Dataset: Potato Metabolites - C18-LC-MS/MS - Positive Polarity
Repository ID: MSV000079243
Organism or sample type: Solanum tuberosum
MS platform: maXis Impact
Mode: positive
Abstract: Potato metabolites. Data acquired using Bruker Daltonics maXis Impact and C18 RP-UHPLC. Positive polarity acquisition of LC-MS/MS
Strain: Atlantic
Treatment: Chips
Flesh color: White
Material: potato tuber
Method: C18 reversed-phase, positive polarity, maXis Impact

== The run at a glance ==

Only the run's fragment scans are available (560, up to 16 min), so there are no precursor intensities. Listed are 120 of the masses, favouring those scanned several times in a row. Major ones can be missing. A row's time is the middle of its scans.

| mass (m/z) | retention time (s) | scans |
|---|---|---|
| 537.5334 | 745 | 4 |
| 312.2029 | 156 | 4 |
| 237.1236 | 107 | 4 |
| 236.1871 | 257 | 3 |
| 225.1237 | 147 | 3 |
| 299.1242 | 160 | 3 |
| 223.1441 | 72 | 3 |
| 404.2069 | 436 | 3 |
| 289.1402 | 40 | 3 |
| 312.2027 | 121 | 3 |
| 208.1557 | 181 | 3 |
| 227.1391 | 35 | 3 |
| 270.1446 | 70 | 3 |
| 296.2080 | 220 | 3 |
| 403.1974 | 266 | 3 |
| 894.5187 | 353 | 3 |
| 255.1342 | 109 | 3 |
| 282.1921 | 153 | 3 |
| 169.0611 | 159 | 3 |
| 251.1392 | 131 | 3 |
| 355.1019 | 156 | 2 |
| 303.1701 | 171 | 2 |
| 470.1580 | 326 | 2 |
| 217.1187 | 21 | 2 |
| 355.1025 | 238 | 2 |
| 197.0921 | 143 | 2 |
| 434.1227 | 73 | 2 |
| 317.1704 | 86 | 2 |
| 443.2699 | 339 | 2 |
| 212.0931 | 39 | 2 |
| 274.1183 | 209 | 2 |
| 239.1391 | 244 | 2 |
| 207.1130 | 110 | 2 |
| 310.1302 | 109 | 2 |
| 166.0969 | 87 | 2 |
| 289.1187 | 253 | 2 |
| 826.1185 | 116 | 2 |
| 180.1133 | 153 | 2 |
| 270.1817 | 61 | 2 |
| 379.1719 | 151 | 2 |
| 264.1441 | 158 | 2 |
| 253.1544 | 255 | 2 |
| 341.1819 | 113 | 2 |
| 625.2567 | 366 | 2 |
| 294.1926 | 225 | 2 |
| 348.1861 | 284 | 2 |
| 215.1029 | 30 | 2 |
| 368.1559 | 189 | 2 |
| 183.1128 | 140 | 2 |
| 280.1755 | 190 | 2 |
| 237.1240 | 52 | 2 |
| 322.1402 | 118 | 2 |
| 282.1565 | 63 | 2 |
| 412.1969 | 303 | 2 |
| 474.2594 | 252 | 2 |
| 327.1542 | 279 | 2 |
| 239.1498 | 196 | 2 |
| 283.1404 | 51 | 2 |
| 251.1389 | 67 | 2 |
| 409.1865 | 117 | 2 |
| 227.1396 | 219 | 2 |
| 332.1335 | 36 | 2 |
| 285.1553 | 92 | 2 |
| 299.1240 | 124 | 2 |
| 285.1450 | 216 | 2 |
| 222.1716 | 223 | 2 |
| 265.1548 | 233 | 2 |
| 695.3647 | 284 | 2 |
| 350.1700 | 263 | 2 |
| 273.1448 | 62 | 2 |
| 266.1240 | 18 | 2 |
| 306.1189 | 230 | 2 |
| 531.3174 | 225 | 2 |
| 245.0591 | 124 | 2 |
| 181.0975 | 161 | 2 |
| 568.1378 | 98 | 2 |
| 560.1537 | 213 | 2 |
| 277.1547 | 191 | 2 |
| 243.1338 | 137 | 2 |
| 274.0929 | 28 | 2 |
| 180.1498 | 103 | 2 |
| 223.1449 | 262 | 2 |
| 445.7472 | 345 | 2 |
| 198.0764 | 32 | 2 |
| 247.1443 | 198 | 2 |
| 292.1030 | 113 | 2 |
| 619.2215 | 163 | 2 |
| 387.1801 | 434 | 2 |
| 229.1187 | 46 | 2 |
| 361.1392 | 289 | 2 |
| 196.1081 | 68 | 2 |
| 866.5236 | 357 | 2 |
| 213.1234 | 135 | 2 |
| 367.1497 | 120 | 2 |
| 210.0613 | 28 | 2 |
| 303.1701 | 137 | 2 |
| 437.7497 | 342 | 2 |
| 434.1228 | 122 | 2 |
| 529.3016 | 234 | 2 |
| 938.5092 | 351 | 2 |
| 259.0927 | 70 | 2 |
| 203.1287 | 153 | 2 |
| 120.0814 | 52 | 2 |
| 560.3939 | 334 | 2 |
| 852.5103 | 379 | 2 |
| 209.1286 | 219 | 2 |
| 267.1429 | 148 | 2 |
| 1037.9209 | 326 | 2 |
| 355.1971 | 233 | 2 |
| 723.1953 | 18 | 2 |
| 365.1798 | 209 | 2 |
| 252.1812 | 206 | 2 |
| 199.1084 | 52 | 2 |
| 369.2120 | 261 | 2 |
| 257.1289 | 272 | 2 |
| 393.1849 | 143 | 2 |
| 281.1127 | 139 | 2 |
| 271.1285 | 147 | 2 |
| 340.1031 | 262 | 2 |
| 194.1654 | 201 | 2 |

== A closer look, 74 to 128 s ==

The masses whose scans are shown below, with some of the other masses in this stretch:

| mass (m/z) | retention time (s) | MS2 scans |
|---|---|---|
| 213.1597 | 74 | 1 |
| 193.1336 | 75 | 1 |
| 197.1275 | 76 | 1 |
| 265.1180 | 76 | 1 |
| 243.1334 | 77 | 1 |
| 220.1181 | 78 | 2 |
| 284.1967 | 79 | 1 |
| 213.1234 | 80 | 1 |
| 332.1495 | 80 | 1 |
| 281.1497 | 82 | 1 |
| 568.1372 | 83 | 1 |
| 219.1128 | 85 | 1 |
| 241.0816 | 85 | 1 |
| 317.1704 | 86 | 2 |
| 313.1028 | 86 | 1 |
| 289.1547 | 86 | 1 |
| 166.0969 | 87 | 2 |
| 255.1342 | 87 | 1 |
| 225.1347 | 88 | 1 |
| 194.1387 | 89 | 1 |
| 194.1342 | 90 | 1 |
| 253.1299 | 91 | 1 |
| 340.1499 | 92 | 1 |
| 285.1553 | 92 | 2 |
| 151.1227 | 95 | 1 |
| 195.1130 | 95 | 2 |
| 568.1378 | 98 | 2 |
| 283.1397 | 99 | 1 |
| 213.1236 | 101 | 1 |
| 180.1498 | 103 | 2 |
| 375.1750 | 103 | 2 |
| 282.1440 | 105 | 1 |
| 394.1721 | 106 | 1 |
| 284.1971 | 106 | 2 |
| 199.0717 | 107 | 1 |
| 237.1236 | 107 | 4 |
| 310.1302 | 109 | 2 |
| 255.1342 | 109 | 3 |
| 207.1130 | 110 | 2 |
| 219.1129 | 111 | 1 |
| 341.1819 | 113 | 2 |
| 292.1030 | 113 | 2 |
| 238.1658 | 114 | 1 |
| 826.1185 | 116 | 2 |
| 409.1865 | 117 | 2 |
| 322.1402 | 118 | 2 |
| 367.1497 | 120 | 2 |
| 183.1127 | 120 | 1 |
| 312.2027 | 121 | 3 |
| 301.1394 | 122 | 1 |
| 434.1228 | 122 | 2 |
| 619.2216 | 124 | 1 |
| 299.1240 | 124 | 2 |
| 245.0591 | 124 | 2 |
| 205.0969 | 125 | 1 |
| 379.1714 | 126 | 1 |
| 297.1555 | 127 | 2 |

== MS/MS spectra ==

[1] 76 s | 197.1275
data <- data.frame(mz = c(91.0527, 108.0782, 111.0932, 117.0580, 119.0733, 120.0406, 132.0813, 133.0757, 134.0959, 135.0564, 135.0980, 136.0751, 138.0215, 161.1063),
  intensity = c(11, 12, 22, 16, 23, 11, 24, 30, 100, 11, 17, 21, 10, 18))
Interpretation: Tentative composition C10H17N2O2+.
Peak formulas, by exact mass:
- 117.0580 C8H7N+•
- 119.0733 C8H9N+•
- 132.0813 C9H10N+
- 133.0757 C8H9N2+
- 134.0959 C9H12N+ (CH5NO2 lost)
- 135.0564 C7H7N2O+
- 136.0751 C8H10NO+ (C2H7NO lost)
- 161.1063 C10H13N2+ (2 H2O lost)

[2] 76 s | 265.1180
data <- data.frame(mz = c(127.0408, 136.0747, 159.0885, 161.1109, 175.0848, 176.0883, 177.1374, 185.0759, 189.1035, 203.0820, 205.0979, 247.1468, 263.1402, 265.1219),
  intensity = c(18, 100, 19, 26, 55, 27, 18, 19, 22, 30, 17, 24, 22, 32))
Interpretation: C13H17N2O4+; most likely C13H16N2O4 as [M+H]+. No structure assigned.
Peak formulas, by exact mass:
- 127.0408 C9H5N+•
- 136.0747 C8H10NO+
- 177.1374 C11H17N2+ (C2O4 lost)
- 189.1035 C11H13N2O+ (C2H4O3 lost)
- 203.0820 C11H11N2O2+ (C2H6O2 lost)
- 205.0979 C11H13N2O2+ (C2H4O2 lost)

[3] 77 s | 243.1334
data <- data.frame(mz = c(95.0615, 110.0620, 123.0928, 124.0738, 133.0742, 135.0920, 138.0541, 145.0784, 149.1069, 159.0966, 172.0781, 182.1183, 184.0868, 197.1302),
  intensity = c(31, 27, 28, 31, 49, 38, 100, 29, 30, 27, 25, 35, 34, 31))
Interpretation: Tentative composition C11H19N2O4+.

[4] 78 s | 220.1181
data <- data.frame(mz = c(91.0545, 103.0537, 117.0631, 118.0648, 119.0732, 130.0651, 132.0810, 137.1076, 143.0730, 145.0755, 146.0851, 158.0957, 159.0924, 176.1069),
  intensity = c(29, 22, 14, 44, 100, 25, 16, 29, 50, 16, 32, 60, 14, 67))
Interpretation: Ion formula C9H18NO5+; adduct and structure open. This scan alone may not settle the call. Much of the strong signal is not assigned to this ion.

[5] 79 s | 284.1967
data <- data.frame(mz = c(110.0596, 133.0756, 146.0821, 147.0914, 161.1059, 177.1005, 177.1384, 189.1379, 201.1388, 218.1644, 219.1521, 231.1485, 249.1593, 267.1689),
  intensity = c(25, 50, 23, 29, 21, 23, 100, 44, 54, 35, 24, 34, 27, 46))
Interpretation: C14H26N3O3+; most likely C14H25N3O3 as [M+H]+. No structure assigned. Likely class: Diazines.
Peak formulas, by exact mass:
- 110.0596 C6H8NO+
- 133.0756 C8H9N2+
- 146.0821 C6H12NO3+
- 147.0914 C9H11N2+
- 177.1384 C11H17N2+
- 189.1379 C12H17N2+
- 201.1388 C13H17N2+
- 218.1644 C13H20N3+
- 231.1485 C14H19N2O+ (2 H2O + NH3 lost)
- 249.1593 C14H21N2O2+ (H2O + NH3 lost)
- 267.1689 C14H23N2O3+ (NH3 lost)

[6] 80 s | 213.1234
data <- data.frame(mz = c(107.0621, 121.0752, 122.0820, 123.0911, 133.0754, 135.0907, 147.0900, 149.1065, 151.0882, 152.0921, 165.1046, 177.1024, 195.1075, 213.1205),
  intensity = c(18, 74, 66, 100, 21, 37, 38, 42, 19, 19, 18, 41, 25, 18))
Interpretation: C10H17N2O3+; most likely C10H16N2O3 as [M+H]+. No structure assigned. Likely class: Diazines.
Candidates for C10H16N2O3 [M+H]+, with the chance of each:
- 4-(5,6-dimethylpyrazin-2-yl)butane-1,2,3-triol, Cc1ncc(CC(O)C(O)CO)nc1C, p=0.13
- Cc1cnc(C)c(CC(O)C(O)CO)n1 (in silico), p=0.06
- Cc1cnc(CC(O)C(O)CO)c(C)n1 (in silico), p=0.03
- other, p=0.78
Peak formulas, by exact mass:
- 121.0752 C7H9N2+ (C3H8O3 lost)
- 122.0820 C4H12NO3+ (C6H5N lost)
- 123.0911 C7H11N2+ (C3H6O3 lost)
- 133.0754 C8H9N2+
- 135.0907 C8H11N2+ (C2H6O3 lost)
- 149.1065 C9H13N2+ (CH2O2 + H2O lost)
- 177.1024 C10H13N2O+ (2 H2O lost)

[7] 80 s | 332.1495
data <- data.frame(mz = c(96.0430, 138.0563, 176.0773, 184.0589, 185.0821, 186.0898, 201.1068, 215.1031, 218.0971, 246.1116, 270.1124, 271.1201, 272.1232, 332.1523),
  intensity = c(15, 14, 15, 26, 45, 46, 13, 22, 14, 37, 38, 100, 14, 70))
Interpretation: Precursor loses C6H10O4 to 186.0898. No formula scored well. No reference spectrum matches.

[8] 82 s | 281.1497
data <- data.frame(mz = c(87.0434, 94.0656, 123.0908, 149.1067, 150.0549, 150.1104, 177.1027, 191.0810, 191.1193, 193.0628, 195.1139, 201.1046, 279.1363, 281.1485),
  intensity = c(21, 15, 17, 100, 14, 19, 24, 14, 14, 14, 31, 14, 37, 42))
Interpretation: C14H21N2O4+; most likely C14H20N2O4 as [M+H]+. No structure assigned. This scan alone may not settle the call.
Candidates for C14H20N2O4 [M+H]+, with the chance of each:
- 2-(5-aminopentanoylamino)-3-(4-hydroxyphenyl)propanoic acid, NCCCCC(=O)NC(Cc1ccc(O)cc1)C(=O)O, p=0.10
- CC(C)(N)CC(=O)NC(Cc1ccc(O)cc1)C(=O)O, p=0.04
- 2-(3-aminopentanoylamino)-3-(4-hydroxyphenyl)propanoic acid, CCC(N)CC(=O)NC(Cc1ccc(O)cc1)C(=O)O, p=0.04
- 2-(4-aminopentanoylamino)-3-(4-hydroxyphenyl)propanoic acid, CC(N)CCC(=O)NC(Cc1ccc(O)cc1)C(=O)O, p=0.03
- other, p=0.79
Peak formulas, by exact mass:
- 87.0434 C4H7O2+
- 94.0656 C6H8N+
- 123.0908 C7H11N2+
- 149.1067 C9H13N2+
- 150.0549 C8H8NO2+
- 177.1027 C10H13N2O+
- 191.0810 C10H11N2O2+ (C4H10O2 lost)
- 195.1139 C10H15N2O2+ (C4H6O2 lost)
- 281.1485 precursor

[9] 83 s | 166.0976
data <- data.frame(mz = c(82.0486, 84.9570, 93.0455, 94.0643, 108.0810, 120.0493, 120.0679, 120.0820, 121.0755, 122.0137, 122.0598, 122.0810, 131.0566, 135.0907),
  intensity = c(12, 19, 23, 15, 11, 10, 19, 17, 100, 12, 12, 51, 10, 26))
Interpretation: C8H12N3O+; most likely C8H11N3O as [M+H]+. No structure assigned.
Peak formulas, by exact mass:
- 93.0455 C5H5N2+ (C3H7NO lost)
- 94.0643 C6H8N+ (C2H4N2O lost)
- 108.0810 C7H10N+ (CH2N2O lost)
- 120.0679 C7H8N2+•
- 121.0755 C7H9N2+ (CH3NO lost)
- 122.0598 C7H8NO+ (CH4N2 lost)

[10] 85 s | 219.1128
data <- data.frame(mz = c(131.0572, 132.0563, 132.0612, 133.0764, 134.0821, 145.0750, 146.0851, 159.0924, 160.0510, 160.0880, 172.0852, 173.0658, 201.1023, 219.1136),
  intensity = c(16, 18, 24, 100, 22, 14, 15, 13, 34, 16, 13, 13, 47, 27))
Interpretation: C12H15N2O2+; most likely C12H14N2O2 as [M+H]+. No structure assigned.
Peak formulas, by exact mass:
- 132.0563 C9H8O+•
- 133.0764 C8H9N2+ (C4H6O2 lost)
- 145.0750 C9H9N2+ (C3H6O2 lost)
- 159.0924 C10H11N2+ (C2H4O2 lost)
- 160.0510 C10H8O2+•
- 160.0880 C11H12O+•
- 201.1023 C12H13N2O+ (H2O lost)

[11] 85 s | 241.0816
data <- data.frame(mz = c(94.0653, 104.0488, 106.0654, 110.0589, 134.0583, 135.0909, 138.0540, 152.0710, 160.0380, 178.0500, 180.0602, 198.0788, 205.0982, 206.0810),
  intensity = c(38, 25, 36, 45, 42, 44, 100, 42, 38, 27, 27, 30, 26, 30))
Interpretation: Tentative composition C10H13N2O5+.
Peak formulas, by exact mass:
- 94.0653 C6H8N+
- 104.0488 C7H6N+
- 106.0654 C7H8N+
- 110.0589 C6H8NO+
- 135.0909 C8H11N2+
- 138.0540 C7H8NO2+
- 152.0710 C8H10NO2+ (C2H3NO3 lost)
- 160.0380 C9H6NO2+
- 178.0500 C9H8NO3+ (CH5NO2 lost)

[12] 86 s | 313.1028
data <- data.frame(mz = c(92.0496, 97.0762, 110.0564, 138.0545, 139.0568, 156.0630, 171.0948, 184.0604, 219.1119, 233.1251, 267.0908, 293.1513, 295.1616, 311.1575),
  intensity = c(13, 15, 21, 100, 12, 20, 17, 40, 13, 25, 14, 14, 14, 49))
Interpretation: Tentative composition C13H17N2O7+.

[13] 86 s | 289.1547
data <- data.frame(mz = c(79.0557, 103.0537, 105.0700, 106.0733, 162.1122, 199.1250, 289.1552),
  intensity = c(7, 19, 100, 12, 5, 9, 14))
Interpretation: C16H21N2O3+; most likely C16H20N2O3 as [M+H]+. No structure assigned. This scan alone may not settle the call.
Peak formulas, by exact mass:
- 103.0537 C8H7+
- 105.0700 C8H9+
- 162.1122 C7H16NO3+
- 289.1552 precursor

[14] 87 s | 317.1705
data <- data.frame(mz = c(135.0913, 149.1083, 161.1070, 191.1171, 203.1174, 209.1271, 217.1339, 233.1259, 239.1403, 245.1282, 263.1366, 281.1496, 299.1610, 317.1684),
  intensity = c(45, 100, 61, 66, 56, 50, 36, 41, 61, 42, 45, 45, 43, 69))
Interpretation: C14H25N2O6+; most likely C14H24N2O6 as [M+H]+. No structure assigned.
Candidates for C14H24N2O6 [M+H]+, with the chance of each:
- CC(c1cnc(C(C)C(O)C(O)CO)cn1)C(O)C(O)CO, p=0.10
- other, p=0.90
Peak formulas, by exact mass:
- 135.0913 C8H11N2+
- 149.1083 C9H13N2+
- 161.1070 C10H13N2+
- 191.1171 C11H15N2O+
- 203.1174 C12H15N2O+
- 209.1271 C11H17N2O2+
- 217.1339 C13H17N2O+
- 239.1403 C12H19N2O3+ (C2H6O3 lost)
- 245.1282 C14H17N2O2+
- 281.1496 C14H21N2O4+ (2 H2O lost)
- 299.1610 C14H23N2O5+ (H2O lost)
- 317.1684 precursor

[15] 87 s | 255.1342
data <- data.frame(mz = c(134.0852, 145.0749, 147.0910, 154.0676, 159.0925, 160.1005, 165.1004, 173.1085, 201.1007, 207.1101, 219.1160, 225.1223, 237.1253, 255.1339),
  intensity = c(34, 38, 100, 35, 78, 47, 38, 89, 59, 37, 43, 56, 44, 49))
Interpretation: C12H19N2O4+; most likely C12H18N2O4 as [M+H]+. No structure assigned.
Peak formulas, by exact mass:
- 145.0749 C9H9N2+
- 147.0910 C9H11N2+
- 159.0925 C10H11N2+
- 160.1005 C10H12N2+•
- 173.1085 C11H13N2+
- 201.1007 C12H13N2O+ (3 H2O lost)
- 225.1223 C11H17N2O3+ (CH2O lost)
- 255.1339 precursor

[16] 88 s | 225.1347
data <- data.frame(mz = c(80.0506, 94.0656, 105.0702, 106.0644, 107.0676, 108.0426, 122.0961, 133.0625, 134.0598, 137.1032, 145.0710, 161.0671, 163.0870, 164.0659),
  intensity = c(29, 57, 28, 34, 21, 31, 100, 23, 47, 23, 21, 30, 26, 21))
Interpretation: Tentative composition C10H17N4O2+. The call may need more than this one scan.
Peak formulas, by exact mass:
- 80.0506 C5H6N+
- 94.0656 C6H8N+
- 105.0702 C8H9+
- 106.0644 C7H8N+
- 108.0426 C4H4N4+•
- 122.0961 C8H12N+
- 133.0625 C7H7N3+•
- 134.0598 C8H8NO+ (C2H9N3O lost)
- 145.0710 C4H9N4O2+ (C6H8 lost)
- 163.0870 C9H11N2O+ (CH6N2O lost)

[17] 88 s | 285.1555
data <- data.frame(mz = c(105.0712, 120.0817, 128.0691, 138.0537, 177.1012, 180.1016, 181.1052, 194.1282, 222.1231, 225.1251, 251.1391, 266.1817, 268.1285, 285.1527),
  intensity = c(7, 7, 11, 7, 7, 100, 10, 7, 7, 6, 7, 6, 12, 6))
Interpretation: Level 4: C12H20N4O4 | [M+H]+.
Peak formulas, by exact mass:
- 120.0817 C8H10N+
- 177.1012 C10H13N2O+
- 180.1016 C10H14NO2+
- 194.1282 C10H16N3O+ (C2H5NO3 lost)
- 222.1231 C11H16N3O2+ (CH5NO2 lost)
- 268.1285 C12H18N3O4+ (NH3 lost)
- 285.1527 precursor

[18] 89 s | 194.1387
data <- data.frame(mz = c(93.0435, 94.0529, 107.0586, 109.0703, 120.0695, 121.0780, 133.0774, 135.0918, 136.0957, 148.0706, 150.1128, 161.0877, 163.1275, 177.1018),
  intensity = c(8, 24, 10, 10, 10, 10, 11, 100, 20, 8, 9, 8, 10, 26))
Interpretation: By mass alone: 150.1128 C6H16NO3+. No formula scored well. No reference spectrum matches.

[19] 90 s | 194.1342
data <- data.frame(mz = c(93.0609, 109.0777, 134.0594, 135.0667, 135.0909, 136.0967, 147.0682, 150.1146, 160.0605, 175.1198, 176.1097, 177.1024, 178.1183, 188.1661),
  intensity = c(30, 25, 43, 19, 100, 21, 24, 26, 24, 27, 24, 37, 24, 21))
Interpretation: No formula scored well. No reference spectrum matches.

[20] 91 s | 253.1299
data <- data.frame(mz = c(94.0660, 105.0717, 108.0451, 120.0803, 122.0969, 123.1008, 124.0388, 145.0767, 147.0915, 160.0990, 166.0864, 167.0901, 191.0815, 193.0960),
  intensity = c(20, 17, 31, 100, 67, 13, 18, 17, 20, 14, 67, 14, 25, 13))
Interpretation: C11H17N4O3+; most likely C11H16N4O3 as [M+H]+. No structure assigned.
Peak formulas, by exact mass:
- 94.0660 C6H8N+
- 108.0451 C6H6NO+
- 120.0803 C8H10N+
- 122.0969 C8H12N+
- 124.0388 C6H6NO2+
- 145.0767 C9H9N2+
- 147.0915 C9H11N2+
- 160.0990 C10H12N2+•
- 166.0864 C9H12NO2+ (C2H5N3O lost)
- 191.0815 C10H11N2O2+ (CH6N2O lost)
- 193.0960 C10H13N2O2+ (CH4N2O lost)

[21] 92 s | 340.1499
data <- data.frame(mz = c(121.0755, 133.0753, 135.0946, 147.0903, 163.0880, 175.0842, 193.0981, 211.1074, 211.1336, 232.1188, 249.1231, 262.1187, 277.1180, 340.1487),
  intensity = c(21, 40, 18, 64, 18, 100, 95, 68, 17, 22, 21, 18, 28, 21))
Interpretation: Tentative composition C15H22N3O6+.
Candidates for C15H21N3O6 [M+H]+, with the chance of each:
- NC(=O)CCC(NC(=O)c1ccc(CCC(O)CO)cn1)C(=O)O (in silico), p=0.11
- other, p=0.89
Peak formulas, by exact mass:
- 121.0755 C7H9N2+
- 133.0753 C8H9N2+
- 193.0981 C10H13N2O2+
- 211.1074 C10H15N2O3+
- 211.1336 C12H19O3+
- 232.1188 C10H18NO5+
- 249.1231 C13H17N2O3+ (C2H5NO3 lost)
- 262.1187 C13H16N3O3+ (C2H6O3 lost)
- 277.1180 C14H17N2O4+ (CH5NO2 lost)
- 340.1487 precursor

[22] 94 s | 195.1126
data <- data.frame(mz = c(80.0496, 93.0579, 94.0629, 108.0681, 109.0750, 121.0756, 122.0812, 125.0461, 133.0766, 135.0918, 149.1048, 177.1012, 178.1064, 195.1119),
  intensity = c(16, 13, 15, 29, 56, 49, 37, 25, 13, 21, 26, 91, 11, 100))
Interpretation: C10H15N2O2+; most likely C10H14N2O2 as [M+H]+. No structure assigned. Likely class: Carboxylic acids and derivatives.
Peak formulas, by exact mass:
- 80.0496 C5H6N+
- 93.0579 C6H7N+•
- 108.0681 C6H8N2+•
- 109.0750 C6H9N2+ (C4H6O2 lost)
- 121.0756 C7H9N2+ (C3H6O2 lost)
- 125.0461 C6H7NO2+•
- 133.0766 C8H9N2+ (C2H6O2 lost)
- 135.0918 C8H11N2+ (C2H4O2 lost)
- 177.1012 C10H13N2O+ (H2O lost)
- 195.1119 precursor

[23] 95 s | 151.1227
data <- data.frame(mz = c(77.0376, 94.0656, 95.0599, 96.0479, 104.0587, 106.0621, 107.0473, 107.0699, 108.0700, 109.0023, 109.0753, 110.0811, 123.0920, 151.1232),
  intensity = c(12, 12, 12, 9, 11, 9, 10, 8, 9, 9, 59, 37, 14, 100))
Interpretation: C9H15N2+; most likely C9H14N2 as [M+H]+. No structure assigned.

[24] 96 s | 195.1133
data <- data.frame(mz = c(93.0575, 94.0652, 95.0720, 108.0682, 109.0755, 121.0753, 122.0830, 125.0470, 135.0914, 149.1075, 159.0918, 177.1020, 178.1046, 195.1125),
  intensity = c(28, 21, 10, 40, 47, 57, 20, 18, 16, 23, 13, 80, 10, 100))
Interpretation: Ion formula C10H15N2O2+; adduct and structure open.
Peak formulas, by exact mass:
- 93.0575 C6H7N+•
- 94.0652 C6H8N+
- 108.0682 C6H8N2+•
- 109.0755 C6H9N2+ (C4H6O2 lost)
- 121.0753 C7H9N2+ (C3H6O2 lost)
- 122.0830 C7H10N2+•
- 125.0470 C6H7NO2+•
- 135.0914 C8H11N2+ (C2H4O2 lost)
- 149.1075 C9H13N2+ (CH2O2 lost)
- 159.0918 C10H11N2+ (2 H2O lost)
- 177.1020 C10H13N2O+ (H2O lost)
- 195.1125 precursor

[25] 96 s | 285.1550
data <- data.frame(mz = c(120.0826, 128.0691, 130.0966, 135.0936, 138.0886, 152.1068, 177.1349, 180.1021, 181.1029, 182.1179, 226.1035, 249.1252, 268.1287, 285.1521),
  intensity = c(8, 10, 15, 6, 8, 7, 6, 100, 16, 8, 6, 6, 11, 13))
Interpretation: Precursor loses NH3 to 268.1287. Candidate ion formulas, none certain: C12H21N4O4+, score 0.58. If right, neutral C12H20N4O4, [M+H]+. Assuming C12H21N4O4+: assigned ions: 268.1287 C12H18N3O4+, 182.1179 C10H16NO2+, 180.1021 C10H14NO2+, 177.1349 C6H17N4O2+, 152.1068 C9H14NO+, 130.0966 C5H12N3O+. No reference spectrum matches.

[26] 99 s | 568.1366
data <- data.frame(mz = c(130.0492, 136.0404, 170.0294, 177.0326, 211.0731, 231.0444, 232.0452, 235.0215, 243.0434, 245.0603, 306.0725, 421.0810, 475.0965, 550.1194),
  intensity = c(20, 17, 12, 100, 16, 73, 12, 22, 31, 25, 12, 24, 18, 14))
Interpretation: Candidate ion formulas, none certain: C21H32NO13P2+, score 0.27. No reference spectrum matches.

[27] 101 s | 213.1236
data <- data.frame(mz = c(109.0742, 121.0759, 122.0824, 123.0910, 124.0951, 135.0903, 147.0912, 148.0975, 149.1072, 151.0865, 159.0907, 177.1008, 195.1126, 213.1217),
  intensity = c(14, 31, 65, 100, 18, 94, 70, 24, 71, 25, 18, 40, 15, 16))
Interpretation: C10H17N2O3+; most likely C10H16N2O3 as [M+H]+. No structure assigned. Likely class: Diazines.
Candidates for C10H16N2O3 [M+H]+, with the chance of each:
- 4-(5,6-dimethylpyrazin-2-yl)butane-1,2,3-triol, Cc1ncc(CC(O)C(O)CO)nc1C, p=0.13
- Cc1cnc(C)c(CC(O)C(O)CO)n1 (in silico), p=0.06
- Cc1cnc(CC(O)C(O)CO)c(C)n1 (in silico), p=0.03
- other, p=0.78
Peak formulas, by exact mass:
- 121.0759 C7H9N2+ (C3H8O3 lost)
- 123.0910 C7H11N2+ (C3H6O3 lost)
- 147.0912 C9H11N2+
- 149.1072 C9H13N2+ (CH2O2 + H2O lost)
- 151.0865 C8H11N2O+ (C2H6O2 lost)
- 159.0907 C10H11N2+ (3 H2O lost)
- 177.1008 C10H13N2O+ (2 H2O lost)
- 195.1126 C10H15N2O2+ (H2O lost)
- 213.1217 precursor

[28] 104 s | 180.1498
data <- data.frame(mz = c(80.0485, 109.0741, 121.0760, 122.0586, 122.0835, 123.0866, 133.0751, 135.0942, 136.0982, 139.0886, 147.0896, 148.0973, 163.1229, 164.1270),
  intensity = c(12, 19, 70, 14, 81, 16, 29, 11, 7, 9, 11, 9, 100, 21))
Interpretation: C10H18N3+; most likely C10H17N3 as [M+H]+. No structure assigned.
Peak formulas, by exact mass:
- 80.0485 C5H6N+
- 121.0760 C7H9N2+ (C3H9N lost)
- 122.0835 C7H10N2+•
- 163.1229 C10H15N2+ (NH3 lost)

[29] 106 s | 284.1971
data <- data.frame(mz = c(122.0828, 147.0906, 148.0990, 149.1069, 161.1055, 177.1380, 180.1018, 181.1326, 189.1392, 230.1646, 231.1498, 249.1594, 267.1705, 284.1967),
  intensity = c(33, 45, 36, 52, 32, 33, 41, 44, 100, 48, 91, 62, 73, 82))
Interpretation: C14H26N3O3+; most likely C14H25N3O3 as [M+H]+. No structure assigned. Likely class: Diazines.
Peak formulas, by exact mass:
- 122.0828 C7H10N2+•
- 147.0906 C9H11N2+
- 148.0990 C9H12N2+•
- 149.1069 C9H13N2+
- 177.1380 C11H17N2+
- 180.1018 C10H14NO2+
- 181.1326 C10H17N2O+
- 189.1392 C12H17N2+
- 230.1646 C14H20N3+ (3 H2O lost)
- 231.1498 C14H19N2O+ (2 H2O + NH3 lost)
- 249.1594 C14H21N2O2+ (H2O + NH3 lost)
- 267.1705 C14H23N2O3+ (NH3 lost)
- 284.1967 precursor

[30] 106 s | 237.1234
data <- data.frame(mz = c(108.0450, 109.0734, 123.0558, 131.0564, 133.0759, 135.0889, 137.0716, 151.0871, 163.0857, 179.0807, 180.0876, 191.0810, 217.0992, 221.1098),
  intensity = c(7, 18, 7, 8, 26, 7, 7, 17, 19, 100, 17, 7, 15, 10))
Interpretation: Tentative composition C12H17N2O3+.
Peak formulas, by exact mass:
- 108.0450 C6H6NO+
- 123.0558 C6H7N2O+
- 133.0759 C8H9N2+
- 137.0716 C7H9N2O+
- 151.0871 C8H11N2O+ (C4H6O2 lost)
- 163.0857 C9H11N2O+ (C3H6O2 lost)
- 179.0807 C9H11N2O2+ (C3H6O lost)
- 191.0810 C10H11N2O2+ (C2H6O lost)

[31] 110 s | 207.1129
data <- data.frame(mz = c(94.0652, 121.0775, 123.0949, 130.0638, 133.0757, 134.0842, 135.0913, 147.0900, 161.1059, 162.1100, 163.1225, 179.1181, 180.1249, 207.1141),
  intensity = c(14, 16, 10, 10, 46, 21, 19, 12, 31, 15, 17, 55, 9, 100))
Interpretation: C11H15N2O2+; most likely C11H14N2O2 as [M+H]+. No structure assigned. This scan alone may not settle the call.
Peak formulas, by exact mass:
- 94.0652 C6H8N+
- 130.0638 C9H8N+ (C2H7NO2 lost)
- 133.0757 C8H9N2+ (C3H6O2 lost)
- 134.0842 C8H10N2+•
- 135.0913 C8H11N2+ (C3H4O2 lost)
- 163.1225 C10H15N2+ (CO2 lost)
- 179.1181 C10H15N2O+ (CO lost)
- 207.1141 precursor

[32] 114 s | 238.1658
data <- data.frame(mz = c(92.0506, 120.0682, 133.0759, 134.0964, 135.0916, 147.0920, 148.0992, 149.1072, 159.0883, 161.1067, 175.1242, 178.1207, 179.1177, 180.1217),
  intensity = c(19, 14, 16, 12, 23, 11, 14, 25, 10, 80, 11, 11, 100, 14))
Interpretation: [M+H]+ of C11H19N5O, probably Argvalin, CC(C)c1ncc(CCCN=C(N)N)[nH]c1=O.
Candidates for C11H19N5O [M+H]+, with the chance of each:
- Argvalin, CC(C)c1ncc(CCCN=C(N)N)[nH]c1=O, p=0.71
- other, p=0.29
Peak formulas, by exact mass:
- 92.0506 C6H6N+
- 120.0682 C7H8N2+•
- 133.0759 C8H9N2+
- 134.0964 C9H12N+
- 135.0916 C8H11N2+
- 147.0920 C9H11N2+ (C2H9N3O lost)
- 148.0992 C9H12N2+•
- 149.1072 C9H13N2+ (C2H7N3O lost)
- 161.1067 C10H13N2+ (CH7N3O lost)
- 178.1207 C9H14N4+•
- 179.1177 C10H15N2O+ from *CCCc1cnc(C(C)C)c(=O)[nH]1

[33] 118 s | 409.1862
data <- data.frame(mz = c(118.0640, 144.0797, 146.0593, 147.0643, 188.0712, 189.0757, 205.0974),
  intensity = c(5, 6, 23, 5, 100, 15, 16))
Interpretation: Ion formula C22H25N4O4+; adduct and structure open.
Peak formulas, by exact mass:
- 118.0640 C8H8N+
- 144.0797 C10H10N+
- 146.0593 C9H8NO+
- 188.0712 C11H10NO2+
- 205.0974 C11H13N2O2+

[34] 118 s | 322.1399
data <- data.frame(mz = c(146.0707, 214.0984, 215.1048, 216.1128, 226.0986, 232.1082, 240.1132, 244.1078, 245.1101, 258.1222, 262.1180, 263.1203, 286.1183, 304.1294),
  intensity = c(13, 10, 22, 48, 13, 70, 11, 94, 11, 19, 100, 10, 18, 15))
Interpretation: C15H20N3O5+; most likely C15H19N3O5 as [M+H]+. No structure assigned.
Peak formulas, by exact mass:
- 146.0707 C8H8N3+
- 214.0984 C12H12N3O+
- 215.1048 C12H13N3O+•
- 216.1128 C12H14N3O+
- 226.0986 C13H12N3O+
- 232.1082 C12H14N3O2+ (C3H6O3 lost)
- 240.1132 C14H14N3O+
- 244.1078 C13H14N3O2+ (C2H6O3 lost)
- 258.1222 C14H16N3O2+ (CH2O2 + H2O lost)
- 262.1180 C13H16N3O3+ (C2H4O2 lost)
- 286.1183 C15H16N3O3+ (2 H2O lost)
- 304.1294 C15H18N3O4+ (H2O lost)

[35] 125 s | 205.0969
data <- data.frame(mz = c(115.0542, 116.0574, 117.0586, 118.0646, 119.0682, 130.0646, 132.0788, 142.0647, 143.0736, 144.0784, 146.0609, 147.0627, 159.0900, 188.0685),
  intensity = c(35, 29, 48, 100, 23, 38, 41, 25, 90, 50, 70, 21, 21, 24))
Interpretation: [M+H]+ of C11H12N2O2; best candidate, uncertain: Tryptophan, NC(Cc1c[nH]c2ccccc12)C(=O)O.
Candidates for C11H12N2O2 [M+H]+, with the chance of each:
- Tryptophan, NC(Cc1c[nH]c2ccccc12)C(=O)O, p=0.68
- other, p=0.32
Peak formulas, by exact mass:
- 115.0542 C9H7+ (C2H6N2O2 lost)
- 118.0646 C8H8N+ (C3H5NO2 lost)
- 130.0646 C9H8N+ (C2H5NO2 lost)
- 142.0647 C10H8N+ (CH5NO2 lost)
- 143.0736 C10H9N+•
- 146.0609 C9H8NO+ (C2H5NO lost)

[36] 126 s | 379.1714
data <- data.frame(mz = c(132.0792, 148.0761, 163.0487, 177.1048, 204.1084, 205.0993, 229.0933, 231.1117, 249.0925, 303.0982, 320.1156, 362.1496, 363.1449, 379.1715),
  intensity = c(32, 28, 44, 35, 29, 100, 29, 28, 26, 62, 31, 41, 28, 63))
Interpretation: C16H23N6O5+; most likely C16H22N6O5 as [M+H]+. No structure assigned. This scan alone may not settle the call.
Peak formulas, by exact mass:
- 148.0761 C9H10NO+
- 163.0487 C6H5N5O+•
- 204.1084 C6H14N5O3+
- 229.0933 C8H13N4O4+
- 231.1117 C13H15N2O2+
- 249.0925 C6H13N6O5+
- 379.1715 precursor

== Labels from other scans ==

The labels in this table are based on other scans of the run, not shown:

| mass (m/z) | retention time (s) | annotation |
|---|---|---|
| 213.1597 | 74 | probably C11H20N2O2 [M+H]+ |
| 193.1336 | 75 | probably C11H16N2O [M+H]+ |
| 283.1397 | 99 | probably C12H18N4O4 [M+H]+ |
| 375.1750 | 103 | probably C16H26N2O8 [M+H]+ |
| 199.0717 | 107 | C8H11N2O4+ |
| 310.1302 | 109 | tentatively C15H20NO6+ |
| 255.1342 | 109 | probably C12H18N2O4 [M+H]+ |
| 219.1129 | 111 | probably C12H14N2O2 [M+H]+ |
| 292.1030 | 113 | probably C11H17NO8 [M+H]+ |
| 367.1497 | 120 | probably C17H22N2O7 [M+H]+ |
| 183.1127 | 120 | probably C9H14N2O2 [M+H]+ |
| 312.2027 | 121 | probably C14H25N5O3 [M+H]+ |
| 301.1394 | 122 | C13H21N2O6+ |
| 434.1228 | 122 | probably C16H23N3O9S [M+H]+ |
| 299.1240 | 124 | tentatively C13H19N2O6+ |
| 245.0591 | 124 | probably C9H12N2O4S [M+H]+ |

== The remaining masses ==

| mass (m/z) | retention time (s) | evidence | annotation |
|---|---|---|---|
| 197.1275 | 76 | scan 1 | tentatively C10H17N2O2+ |
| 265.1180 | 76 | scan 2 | probably C13H16N2O4 [M+H]+ |
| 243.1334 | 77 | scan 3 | tentatively C11H19N2O4+ |
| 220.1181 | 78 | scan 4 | probably C9H18NO5+ (the spectrum may be mixed) |
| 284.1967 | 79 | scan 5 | probably C14H25N3O3 [M+H]+ |
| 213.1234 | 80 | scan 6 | probably C10H16N2O3 [M+H]+ |
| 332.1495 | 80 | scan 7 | unlabelled |
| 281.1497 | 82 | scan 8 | probably C14H20N2O4 [M+H]+ |
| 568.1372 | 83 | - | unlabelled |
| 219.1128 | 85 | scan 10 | probably C12H14N2O2 [M+H]+ |
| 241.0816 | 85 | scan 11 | tentatively C10H13N2O5+ |
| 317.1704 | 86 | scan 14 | probably C14H24N2O6 [M+H]+ |
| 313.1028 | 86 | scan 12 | tentatively C13H17N2O7+ |
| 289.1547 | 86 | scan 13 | probably C16H20N2O3 [M+H]+ |
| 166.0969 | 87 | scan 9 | probably C8H11N3O [M+H]+ |
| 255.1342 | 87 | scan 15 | probably C12H18N2O4 [M+H]+ |
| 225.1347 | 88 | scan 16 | tentatively C10H17N4O2+ |
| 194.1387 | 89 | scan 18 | unlabelled |
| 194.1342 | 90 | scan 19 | unlabelled |
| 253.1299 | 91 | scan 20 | probably C11H16N4O3 [M+H]+ |
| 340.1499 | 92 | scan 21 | tentatively C15H22N3O6+ |
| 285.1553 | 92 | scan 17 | probably C12H20N4O4 [M+H]+ |
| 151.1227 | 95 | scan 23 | probably C9H14N2 [M+H]+ |
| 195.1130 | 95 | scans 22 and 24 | probably C10H14N2O2 [M+H]+ |
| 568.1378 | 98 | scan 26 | unlabelled |
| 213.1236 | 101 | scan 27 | probably C10H16N2O3 [M+H]+ |
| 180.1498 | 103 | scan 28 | probably C10H17N3 [M+H]+ |
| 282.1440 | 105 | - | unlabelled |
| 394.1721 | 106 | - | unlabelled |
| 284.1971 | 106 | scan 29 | probably C14H25N3O3 [M+H]+ |
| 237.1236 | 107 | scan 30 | tentatively C12H17N2O3+ |
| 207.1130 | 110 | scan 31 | probably C11H14N2O2 [M+H]+ |
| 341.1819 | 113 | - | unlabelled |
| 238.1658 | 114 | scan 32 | likely Argvalin, C11H19N5O [M+H]+ |
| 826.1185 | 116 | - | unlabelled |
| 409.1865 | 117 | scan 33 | C22H25N4O4+ |
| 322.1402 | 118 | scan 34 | probably C15H19N3O5 [M+H]+ |
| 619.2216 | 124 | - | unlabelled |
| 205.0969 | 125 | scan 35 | tentatively Tryptophan, C11H12N2O2 [M+H]+ |
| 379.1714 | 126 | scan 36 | probably C16H22N6O5 [M+H]+ |
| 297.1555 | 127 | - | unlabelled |